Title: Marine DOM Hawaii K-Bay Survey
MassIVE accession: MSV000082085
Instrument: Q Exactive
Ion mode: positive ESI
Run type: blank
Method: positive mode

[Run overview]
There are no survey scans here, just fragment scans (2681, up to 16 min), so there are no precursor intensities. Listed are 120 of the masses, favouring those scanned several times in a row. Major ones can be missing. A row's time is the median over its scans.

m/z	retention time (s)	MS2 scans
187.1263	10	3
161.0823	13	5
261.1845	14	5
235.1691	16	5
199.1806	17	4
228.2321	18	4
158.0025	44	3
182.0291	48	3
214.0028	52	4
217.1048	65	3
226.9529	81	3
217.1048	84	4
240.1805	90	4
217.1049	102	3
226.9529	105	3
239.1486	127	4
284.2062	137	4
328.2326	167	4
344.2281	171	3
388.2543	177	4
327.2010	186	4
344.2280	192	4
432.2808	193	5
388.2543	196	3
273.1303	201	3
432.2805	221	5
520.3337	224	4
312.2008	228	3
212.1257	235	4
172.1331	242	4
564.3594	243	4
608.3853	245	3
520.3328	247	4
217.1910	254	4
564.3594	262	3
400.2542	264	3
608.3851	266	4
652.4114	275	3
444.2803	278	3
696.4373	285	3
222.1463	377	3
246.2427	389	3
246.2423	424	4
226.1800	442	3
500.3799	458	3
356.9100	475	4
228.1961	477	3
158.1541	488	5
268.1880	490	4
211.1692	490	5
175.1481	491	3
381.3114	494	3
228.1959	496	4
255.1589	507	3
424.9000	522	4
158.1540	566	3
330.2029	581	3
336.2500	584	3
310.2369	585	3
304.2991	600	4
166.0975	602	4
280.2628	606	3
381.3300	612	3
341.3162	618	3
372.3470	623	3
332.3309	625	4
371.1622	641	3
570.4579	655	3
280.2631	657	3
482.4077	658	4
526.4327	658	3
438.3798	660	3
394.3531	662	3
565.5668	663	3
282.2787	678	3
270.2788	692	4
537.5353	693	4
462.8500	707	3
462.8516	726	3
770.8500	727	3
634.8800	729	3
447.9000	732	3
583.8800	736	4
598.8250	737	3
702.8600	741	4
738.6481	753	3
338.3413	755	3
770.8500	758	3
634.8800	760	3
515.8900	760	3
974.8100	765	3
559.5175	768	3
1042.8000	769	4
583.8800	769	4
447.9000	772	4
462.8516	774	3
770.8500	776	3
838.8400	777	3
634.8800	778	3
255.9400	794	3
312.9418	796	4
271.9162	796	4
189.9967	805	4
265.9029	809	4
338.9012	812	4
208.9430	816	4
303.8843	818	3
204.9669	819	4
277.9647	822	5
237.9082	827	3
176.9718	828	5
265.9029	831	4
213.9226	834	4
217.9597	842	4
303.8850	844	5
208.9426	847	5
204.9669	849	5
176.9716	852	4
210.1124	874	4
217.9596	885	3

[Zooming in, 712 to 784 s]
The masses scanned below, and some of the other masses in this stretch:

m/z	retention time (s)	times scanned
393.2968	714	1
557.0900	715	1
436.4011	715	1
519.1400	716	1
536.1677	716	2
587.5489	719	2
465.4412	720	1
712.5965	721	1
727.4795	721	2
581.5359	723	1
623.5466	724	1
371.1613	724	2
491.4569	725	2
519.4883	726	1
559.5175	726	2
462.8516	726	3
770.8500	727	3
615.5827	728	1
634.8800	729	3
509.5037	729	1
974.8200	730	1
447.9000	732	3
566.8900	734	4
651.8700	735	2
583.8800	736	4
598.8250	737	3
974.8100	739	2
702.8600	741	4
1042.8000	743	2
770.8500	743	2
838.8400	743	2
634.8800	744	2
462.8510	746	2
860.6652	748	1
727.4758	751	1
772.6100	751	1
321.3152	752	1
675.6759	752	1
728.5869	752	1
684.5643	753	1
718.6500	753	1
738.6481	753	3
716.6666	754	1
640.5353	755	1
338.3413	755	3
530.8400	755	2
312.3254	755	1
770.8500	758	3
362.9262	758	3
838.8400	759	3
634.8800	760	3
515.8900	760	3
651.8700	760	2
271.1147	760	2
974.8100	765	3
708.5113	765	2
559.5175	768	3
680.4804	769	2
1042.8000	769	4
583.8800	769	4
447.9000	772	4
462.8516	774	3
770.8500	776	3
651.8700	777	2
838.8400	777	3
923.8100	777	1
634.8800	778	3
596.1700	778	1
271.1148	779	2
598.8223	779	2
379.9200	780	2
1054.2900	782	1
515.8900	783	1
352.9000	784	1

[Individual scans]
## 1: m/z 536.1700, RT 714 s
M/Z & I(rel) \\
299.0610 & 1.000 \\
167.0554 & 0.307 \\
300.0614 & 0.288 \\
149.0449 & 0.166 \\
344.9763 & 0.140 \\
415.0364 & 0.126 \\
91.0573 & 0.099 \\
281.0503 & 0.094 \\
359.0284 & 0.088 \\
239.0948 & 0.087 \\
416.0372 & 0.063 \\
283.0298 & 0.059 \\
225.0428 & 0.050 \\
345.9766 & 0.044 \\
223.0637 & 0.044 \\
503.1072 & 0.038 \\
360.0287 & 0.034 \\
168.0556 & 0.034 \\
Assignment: Reads as siloxane background ion. (p = 0.95)

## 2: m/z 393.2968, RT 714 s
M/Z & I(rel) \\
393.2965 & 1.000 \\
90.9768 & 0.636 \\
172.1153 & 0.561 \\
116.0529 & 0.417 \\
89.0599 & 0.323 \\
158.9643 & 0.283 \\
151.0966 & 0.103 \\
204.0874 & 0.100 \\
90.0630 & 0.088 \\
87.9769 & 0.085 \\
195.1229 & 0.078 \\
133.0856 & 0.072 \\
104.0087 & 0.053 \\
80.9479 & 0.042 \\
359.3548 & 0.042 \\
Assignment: Tentative composition C22H42NaO4+. This spectrum alone may not be enough to confirm it. Some main peaks are unassigned, so the spectrum may be mixed.

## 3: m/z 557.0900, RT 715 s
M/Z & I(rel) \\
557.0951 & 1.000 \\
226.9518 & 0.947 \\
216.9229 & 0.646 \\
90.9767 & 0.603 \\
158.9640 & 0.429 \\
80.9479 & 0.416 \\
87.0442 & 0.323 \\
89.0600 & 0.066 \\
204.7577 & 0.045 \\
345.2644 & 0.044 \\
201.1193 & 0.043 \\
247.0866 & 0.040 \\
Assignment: Reads as inorganic or metal-containing ion. (p = 0.80)

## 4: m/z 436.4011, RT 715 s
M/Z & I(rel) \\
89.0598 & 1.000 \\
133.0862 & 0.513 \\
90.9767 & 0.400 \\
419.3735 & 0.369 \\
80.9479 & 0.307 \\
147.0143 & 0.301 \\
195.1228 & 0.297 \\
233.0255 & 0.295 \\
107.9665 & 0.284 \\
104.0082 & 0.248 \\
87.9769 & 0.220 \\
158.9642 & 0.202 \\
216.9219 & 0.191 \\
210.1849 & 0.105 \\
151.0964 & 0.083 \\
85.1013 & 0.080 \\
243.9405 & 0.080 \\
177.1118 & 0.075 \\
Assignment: Ion formula C24H54NO5+; adduct and structure open. This scan alone may not settle the call.

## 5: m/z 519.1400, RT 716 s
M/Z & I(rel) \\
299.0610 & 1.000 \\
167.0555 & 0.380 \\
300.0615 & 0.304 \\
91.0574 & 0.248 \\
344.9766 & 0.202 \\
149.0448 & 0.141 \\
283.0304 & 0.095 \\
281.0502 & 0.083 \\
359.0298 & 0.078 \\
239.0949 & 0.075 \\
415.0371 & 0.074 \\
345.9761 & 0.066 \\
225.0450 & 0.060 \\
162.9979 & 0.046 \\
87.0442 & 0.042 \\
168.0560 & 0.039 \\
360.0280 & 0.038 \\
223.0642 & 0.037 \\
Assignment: Reads as siloxane background ion. (p = 0.95)

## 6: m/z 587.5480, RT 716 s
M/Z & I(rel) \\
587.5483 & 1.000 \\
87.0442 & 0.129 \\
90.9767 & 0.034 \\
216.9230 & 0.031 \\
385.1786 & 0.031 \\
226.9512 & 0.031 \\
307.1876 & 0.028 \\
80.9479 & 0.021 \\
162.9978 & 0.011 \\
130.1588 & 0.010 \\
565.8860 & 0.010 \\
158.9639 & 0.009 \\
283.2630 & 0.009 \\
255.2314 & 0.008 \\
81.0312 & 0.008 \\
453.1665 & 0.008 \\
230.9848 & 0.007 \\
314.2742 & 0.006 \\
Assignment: Small ions: 130.1588 C8H20N+, 87.0442 C4H7O2+.

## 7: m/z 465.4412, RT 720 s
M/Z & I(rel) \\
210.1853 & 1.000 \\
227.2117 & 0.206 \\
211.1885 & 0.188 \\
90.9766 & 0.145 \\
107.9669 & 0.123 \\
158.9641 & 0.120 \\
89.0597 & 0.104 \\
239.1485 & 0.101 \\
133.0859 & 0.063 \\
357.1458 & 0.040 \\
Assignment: Candidate ion formulas, none certain: C29H57N2O2+ 0.22. Small ions: 133.0859 C6H13O3+, 89.0597 C4H9O2+.

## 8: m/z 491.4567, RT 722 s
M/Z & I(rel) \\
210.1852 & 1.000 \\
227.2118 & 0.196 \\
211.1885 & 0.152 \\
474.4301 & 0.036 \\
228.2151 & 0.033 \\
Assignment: Ion formula C31H59N2O2+; adduct and structure open. (p = 0.95)

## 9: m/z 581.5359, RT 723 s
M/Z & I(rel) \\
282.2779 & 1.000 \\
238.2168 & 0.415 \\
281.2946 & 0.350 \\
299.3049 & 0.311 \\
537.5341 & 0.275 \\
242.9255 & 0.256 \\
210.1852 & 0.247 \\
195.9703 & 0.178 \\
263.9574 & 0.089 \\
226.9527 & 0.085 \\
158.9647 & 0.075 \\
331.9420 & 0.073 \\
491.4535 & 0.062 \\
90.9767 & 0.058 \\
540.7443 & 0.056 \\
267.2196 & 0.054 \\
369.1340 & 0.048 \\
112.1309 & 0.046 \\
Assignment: Candidate ion formulas, none certain: C34H69N4O3+ 0.28.

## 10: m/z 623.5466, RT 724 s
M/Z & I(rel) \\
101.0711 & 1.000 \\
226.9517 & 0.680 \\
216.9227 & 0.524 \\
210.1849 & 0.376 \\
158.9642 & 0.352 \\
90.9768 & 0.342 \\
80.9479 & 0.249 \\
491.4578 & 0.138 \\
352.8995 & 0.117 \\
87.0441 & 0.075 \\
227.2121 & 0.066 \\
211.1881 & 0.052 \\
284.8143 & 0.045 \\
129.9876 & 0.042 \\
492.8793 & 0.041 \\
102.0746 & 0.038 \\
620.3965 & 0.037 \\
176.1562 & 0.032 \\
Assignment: Small ions: 101.0711 C4H9N2O+, 87.0441 C4H7O2+.

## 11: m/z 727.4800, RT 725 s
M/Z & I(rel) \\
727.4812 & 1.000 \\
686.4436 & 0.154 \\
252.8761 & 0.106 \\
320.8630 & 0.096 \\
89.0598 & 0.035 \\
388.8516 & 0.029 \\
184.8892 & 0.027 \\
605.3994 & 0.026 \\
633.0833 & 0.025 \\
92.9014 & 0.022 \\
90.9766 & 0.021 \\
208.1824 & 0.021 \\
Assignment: Tentative composition C45H69NaO4P+. This ion alone may not settle the call.

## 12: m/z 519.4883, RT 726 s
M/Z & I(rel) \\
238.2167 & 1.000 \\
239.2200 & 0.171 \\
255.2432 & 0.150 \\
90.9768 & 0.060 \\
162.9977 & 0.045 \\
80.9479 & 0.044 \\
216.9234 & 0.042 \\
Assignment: Candidate ion formulas, none certain: C33H63N2O2+ 0.90.

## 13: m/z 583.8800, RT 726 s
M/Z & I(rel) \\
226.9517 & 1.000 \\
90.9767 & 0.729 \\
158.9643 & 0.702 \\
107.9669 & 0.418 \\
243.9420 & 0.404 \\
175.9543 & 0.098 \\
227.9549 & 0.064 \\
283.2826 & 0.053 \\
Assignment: Reads as inorganic or metal-containing ion. (p = 0.80)

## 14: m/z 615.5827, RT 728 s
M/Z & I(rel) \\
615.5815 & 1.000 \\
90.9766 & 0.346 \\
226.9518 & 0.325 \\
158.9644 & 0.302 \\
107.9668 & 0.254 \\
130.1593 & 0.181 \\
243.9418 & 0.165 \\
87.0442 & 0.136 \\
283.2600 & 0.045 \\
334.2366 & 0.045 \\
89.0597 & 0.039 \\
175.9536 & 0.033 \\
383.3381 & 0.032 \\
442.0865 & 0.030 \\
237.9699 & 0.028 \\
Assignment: Reads as inorganic or metal-containing ion. (p = 0.80)

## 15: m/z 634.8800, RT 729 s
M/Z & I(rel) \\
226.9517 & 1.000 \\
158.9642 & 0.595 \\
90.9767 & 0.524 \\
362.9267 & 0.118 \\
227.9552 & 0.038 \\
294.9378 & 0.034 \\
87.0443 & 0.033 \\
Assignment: Reads as salt cluster ion. (p = 0.80)

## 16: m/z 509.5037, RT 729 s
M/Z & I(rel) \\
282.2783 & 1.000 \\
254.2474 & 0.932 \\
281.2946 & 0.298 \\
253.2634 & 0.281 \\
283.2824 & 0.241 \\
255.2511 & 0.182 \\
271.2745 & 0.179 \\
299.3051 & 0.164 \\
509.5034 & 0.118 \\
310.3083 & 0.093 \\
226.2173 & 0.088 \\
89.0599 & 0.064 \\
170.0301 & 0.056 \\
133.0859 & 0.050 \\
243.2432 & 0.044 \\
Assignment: [M+H]+ of C32H64N2O2; probably N-[2-(tetradecanoylamino)ethyl]hexadecanamide, CCCCCCCCCCCCCCCC(=O)NCCNC(=O)CCCCCCCCCCCCC or a near isomer. (p = 0.78)

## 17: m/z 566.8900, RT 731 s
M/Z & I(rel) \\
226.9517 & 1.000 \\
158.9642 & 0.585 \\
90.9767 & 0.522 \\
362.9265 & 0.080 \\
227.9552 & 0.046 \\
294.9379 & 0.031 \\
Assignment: Reads as salt cluster ion. (p = 0.80)

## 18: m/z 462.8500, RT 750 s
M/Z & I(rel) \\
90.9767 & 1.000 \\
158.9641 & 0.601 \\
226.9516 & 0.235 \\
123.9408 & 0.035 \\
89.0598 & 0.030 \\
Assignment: Probably not a sample metabolite as such: salt cluster ion, C4H8O10Cl2Na6K+. (p = 0.87)

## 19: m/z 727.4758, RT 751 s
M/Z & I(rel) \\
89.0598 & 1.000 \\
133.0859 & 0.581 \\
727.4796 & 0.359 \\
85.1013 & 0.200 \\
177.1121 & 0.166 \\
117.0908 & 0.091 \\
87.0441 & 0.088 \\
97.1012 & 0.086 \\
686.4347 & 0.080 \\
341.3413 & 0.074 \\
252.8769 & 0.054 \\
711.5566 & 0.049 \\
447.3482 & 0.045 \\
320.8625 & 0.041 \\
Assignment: Candidate ion formulas, none certain: C41H68NaO9+ 0.15; C43H67O9+ 0.14. Small ions: 133.0859 C6H13O3+, 117.0908 C6H13O2+, 89.0598 C4H9O2+, 87.0441 C4H7O2+, 85.1013 C6H13+. Possible markers: 133.0859 (polyethylene glycol unit), 89.0598 (polyethylene glycol unit).

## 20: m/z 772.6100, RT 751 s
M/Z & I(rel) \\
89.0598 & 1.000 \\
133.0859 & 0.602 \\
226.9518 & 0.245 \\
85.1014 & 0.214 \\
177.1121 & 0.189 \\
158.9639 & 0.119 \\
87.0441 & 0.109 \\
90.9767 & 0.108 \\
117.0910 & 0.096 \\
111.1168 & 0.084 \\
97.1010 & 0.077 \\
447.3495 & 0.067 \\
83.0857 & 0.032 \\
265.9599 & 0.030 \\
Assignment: [M+NH4]+ of C40H82O12; probably CCCCCCCCCCCCCCCCCCOCCOCCOCCOCCOCCOCCOCCOCCOCCOCCOCCO or a near isomer. (p = 0.72) Class: Organooxygen compounds.

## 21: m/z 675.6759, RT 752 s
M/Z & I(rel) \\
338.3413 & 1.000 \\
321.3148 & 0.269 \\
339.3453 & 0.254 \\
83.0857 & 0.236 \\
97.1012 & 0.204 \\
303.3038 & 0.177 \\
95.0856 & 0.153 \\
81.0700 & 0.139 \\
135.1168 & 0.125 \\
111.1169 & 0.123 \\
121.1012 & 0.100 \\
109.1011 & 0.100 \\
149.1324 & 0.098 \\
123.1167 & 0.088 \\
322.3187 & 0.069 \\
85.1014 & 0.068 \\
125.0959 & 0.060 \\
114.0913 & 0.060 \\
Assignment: A weak lead: FA 22:1 amide, C22H43NO, [2M+H]+. This ion alone may not settle the call. (p = 0.83)

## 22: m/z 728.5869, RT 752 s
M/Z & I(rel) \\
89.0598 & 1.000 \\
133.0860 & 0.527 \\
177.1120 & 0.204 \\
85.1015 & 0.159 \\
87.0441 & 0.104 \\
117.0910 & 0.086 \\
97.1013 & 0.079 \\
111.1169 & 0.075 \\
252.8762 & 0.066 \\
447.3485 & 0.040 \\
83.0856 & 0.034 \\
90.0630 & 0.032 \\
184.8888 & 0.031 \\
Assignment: [M+NH4]+ of C38H78O11; a weak lead is CCCCCCCCCCCCCCCCCCOCCOCCOCCOCCOCCOCCOCCOCCOCCOCCO or something close to it. (p = 0.52) Class: Organooxygen compounds.

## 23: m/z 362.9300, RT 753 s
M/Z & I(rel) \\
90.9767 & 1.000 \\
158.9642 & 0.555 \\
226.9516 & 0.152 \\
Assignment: Reads as salt cluster ion. (p = 0.97)

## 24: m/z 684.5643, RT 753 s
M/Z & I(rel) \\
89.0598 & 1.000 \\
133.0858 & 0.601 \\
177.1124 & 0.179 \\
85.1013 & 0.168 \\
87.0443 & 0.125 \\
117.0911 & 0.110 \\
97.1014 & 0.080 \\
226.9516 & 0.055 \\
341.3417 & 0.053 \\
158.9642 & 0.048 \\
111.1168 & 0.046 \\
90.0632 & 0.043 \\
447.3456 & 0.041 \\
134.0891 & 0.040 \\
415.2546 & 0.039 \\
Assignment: [M+NH4]+ of C36H74O10; a weak lead is CCCCCCCCCCCCCCCCCCOCCOCCOCCOCCOCCOCCOCCOCCOCCO or something close to it. (p = 0.53) Class: Organooxygen compounds.

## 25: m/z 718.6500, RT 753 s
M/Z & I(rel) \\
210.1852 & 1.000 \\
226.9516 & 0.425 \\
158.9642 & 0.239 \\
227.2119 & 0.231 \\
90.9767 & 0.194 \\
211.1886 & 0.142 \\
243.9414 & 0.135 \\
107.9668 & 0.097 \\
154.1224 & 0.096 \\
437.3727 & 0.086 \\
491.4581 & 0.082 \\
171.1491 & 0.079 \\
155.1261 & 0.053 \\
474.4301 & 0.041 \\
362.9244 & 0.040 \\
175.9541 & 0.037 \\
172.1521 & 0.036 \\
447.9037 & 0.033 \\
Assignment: Tentative composition C49H84NO2+. Some main peaks are unassigned, so the spectrum may be mixed.

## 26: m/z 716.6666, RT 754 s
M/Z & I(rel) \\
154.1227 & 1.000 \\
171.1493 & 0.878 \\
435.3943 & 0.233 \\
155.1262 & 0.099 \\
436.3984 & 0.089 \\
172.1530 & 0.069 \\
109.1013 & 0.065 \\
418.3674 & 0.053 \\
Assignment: Candidate ion formulas, none certain: C45H86N3O3+ 0.28. Small ions: 171.1493 C9H19N2O+, 154.1227 C9H16NO+, 109.1013 C8H13+.

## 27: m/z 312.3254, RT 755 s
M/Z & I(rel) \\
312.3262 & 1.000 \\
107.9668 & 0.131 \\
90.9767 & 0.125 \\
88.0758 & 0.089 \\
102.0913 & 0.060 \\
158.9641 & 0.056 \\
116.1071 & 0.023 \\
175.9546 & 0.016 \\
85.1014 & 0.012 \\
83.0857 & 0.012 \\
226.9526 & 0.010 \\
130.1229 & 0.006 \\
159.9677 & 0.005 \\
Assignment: Tentative composition C20H42NO+. This spectrum alone may not be enough to confirm it.

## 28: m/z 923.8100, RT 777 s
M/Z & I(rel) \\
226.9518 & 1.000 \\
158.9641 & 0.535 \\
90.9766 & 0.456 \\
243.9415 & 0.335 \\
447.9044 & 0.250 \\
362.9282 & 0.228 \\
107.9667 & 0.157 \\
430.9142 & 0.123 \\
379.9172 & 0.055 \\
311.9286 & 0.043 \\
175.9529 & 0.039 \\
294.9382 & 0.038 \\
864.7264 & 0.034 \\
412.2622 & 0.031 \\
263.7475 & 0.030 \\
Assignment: Probably not a sample metabolite as such: salt cluster ion, C13H16NO24Na12K2+. (p = 0.76)

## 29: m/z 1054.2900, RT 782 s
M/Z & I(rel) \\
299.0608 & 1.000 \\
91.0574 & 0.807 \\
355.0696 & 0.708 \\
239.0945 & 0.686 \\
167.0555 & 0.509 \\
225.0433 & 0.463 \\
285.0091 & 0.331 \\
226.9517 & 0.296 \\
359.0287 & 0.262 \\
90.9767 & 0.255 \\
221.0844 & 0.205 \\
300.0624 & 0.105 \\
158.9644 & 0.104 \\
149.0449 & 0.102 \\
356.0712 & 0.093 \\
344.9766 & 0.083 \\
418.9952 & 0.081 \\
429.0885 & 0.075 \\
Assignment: Reads as siloxane background ion. (p = 0.95)

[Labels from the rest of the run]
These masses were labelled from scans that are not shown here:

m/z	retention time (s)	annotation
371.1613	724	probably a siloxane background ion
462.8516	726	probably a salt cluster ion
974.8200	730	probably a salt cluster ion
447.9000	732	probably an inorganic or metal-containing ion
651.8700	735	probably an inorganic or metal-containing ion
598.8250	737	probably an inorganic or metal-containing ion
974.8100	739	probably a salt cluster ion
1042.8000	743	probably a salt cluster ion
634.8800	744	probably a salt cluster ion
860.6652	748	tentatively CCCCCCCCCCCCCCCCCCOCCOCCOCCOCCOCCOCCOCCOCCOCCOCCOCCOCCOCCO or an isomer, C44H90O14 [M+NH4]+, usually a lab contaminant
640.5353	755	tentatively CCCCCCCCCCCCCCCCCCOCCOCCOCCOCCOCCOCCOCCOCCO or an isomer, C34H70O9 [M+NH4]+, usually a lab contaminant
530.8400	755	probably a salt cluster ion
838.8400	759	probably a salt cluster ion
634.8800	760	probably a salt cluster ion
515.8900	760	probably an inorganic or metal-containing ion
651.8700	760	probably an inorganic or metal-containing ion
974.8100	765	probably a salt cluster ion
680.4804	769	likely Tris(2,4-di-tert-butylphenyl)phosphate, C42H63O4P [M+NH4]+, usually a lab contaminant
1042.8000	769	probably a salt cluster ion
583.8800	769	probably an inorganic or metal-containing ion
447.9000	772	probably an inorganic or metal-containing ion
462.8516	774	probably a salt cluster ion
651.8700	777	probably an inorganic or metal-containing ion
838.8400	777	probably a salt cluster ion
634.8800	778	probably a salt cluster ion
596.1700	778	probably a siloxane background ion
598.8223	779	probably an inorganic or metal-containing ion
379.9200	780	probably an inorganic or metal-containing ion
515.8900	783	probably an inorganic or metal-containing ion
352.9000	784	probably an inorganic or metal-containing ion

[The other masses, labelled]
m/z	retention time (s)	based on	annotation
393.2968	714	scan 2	tentatively C22H42NaO4+ (the spectrum may be mixed)
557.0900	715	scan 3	probably an inorganic or metal-containing ion
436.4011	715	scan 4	probably C24H54NO5+
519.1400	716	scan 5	probably a siloxane background ion
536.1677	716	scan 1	probably a siloxane background ion
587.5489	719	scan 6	unlabelled
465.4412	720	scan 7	unlabelled
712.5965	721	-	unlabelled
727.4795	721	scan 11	tentatively C45H69NaO4P+
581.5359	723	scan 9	unlabelled
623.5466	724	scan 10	unlabelled
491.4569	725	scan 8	C31H59N2O2+
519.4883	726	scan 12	unlabelled
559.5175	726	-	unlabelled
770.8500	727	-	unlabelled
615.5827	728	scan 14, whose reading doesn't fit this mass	unlabelled
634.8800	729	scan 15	probably a salt cluster ion
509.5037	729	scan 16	likely N-[2-(tetradecanoylamino)ethyl]hexadecanamide or an isomer, C32H64N2O2 [M+H]+, usually a lab contaminant
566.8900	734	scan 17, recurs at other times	probably a salt cluster ion (perhaps background, or a peak's tail)
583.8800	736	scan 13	probably an inorganic or metal-containing ion
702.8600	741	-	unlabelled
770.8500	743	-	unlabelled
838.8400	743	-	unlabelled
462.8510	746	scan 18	probably a salt cluster ion
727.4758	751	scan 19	unlabelled
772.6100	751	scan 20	likely CCCCCCCCCCCCCCCCCCOCCOCCOCCOCCOCCOCCOCCOCCOCCOCCOCCO or an isomer, C40H82O12 [M+NH4]+, usually a lab contaminant
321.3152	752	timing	probably [M+H-NH3]+ of the molecule that gives 675.6759 (tentatively FA 22:1 amide), usually a lab contaminant
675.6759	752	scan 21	tentatively FA 22:1 amide, C22H43NO [2M+H]+, usually a lab contaminant
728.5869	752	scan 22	tentatively CCCCCCCCCCCCCCCCCCOCCOCCOCCOCCOCCOCCOCCOCCOCCOCCO or an isomer, C38H78O11 [M+NH4]+, usually a lab contaminant
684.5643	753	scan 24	tentatively CCCCCCCCCCCCCCCCCCOCCOCCOCCOCCOCCOCCOCCOCCOCCO or an isomer, C36H74O10 [M+NH4]+, usually a lab contaminant
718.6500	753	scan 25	tentatively C49H84NO2+ (the spectrum may be mixed)
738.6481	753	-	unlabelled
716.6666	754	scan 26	unlabelled
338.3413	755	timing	probably [M+H]+ of the molecule that gives 675.6759 (tentatively FA 22:1 amide), usually a lab contaminant
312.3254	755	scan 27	tentatively C20H42NO+
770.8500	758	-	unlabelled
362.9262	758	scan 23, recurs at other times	probably a salt cluster ion (perhaps background, or a peak's tail)
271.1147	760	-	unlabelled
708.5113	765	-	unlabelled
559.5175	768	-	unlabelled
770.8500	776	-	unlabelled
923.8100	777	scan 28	probably a salt cluster ion
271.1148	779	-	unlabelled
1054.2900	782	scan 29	probably a siloxane background ion

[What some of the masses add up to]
- At 752 s, 3 masses probably come from one molecule, tentatively FA 22:1 amide (C22H43NO), usually a lab contaminant: 675.6759 [2M+H]+, 338.3413 [M+H]+ and 321.3152 [M+H-NH3]+.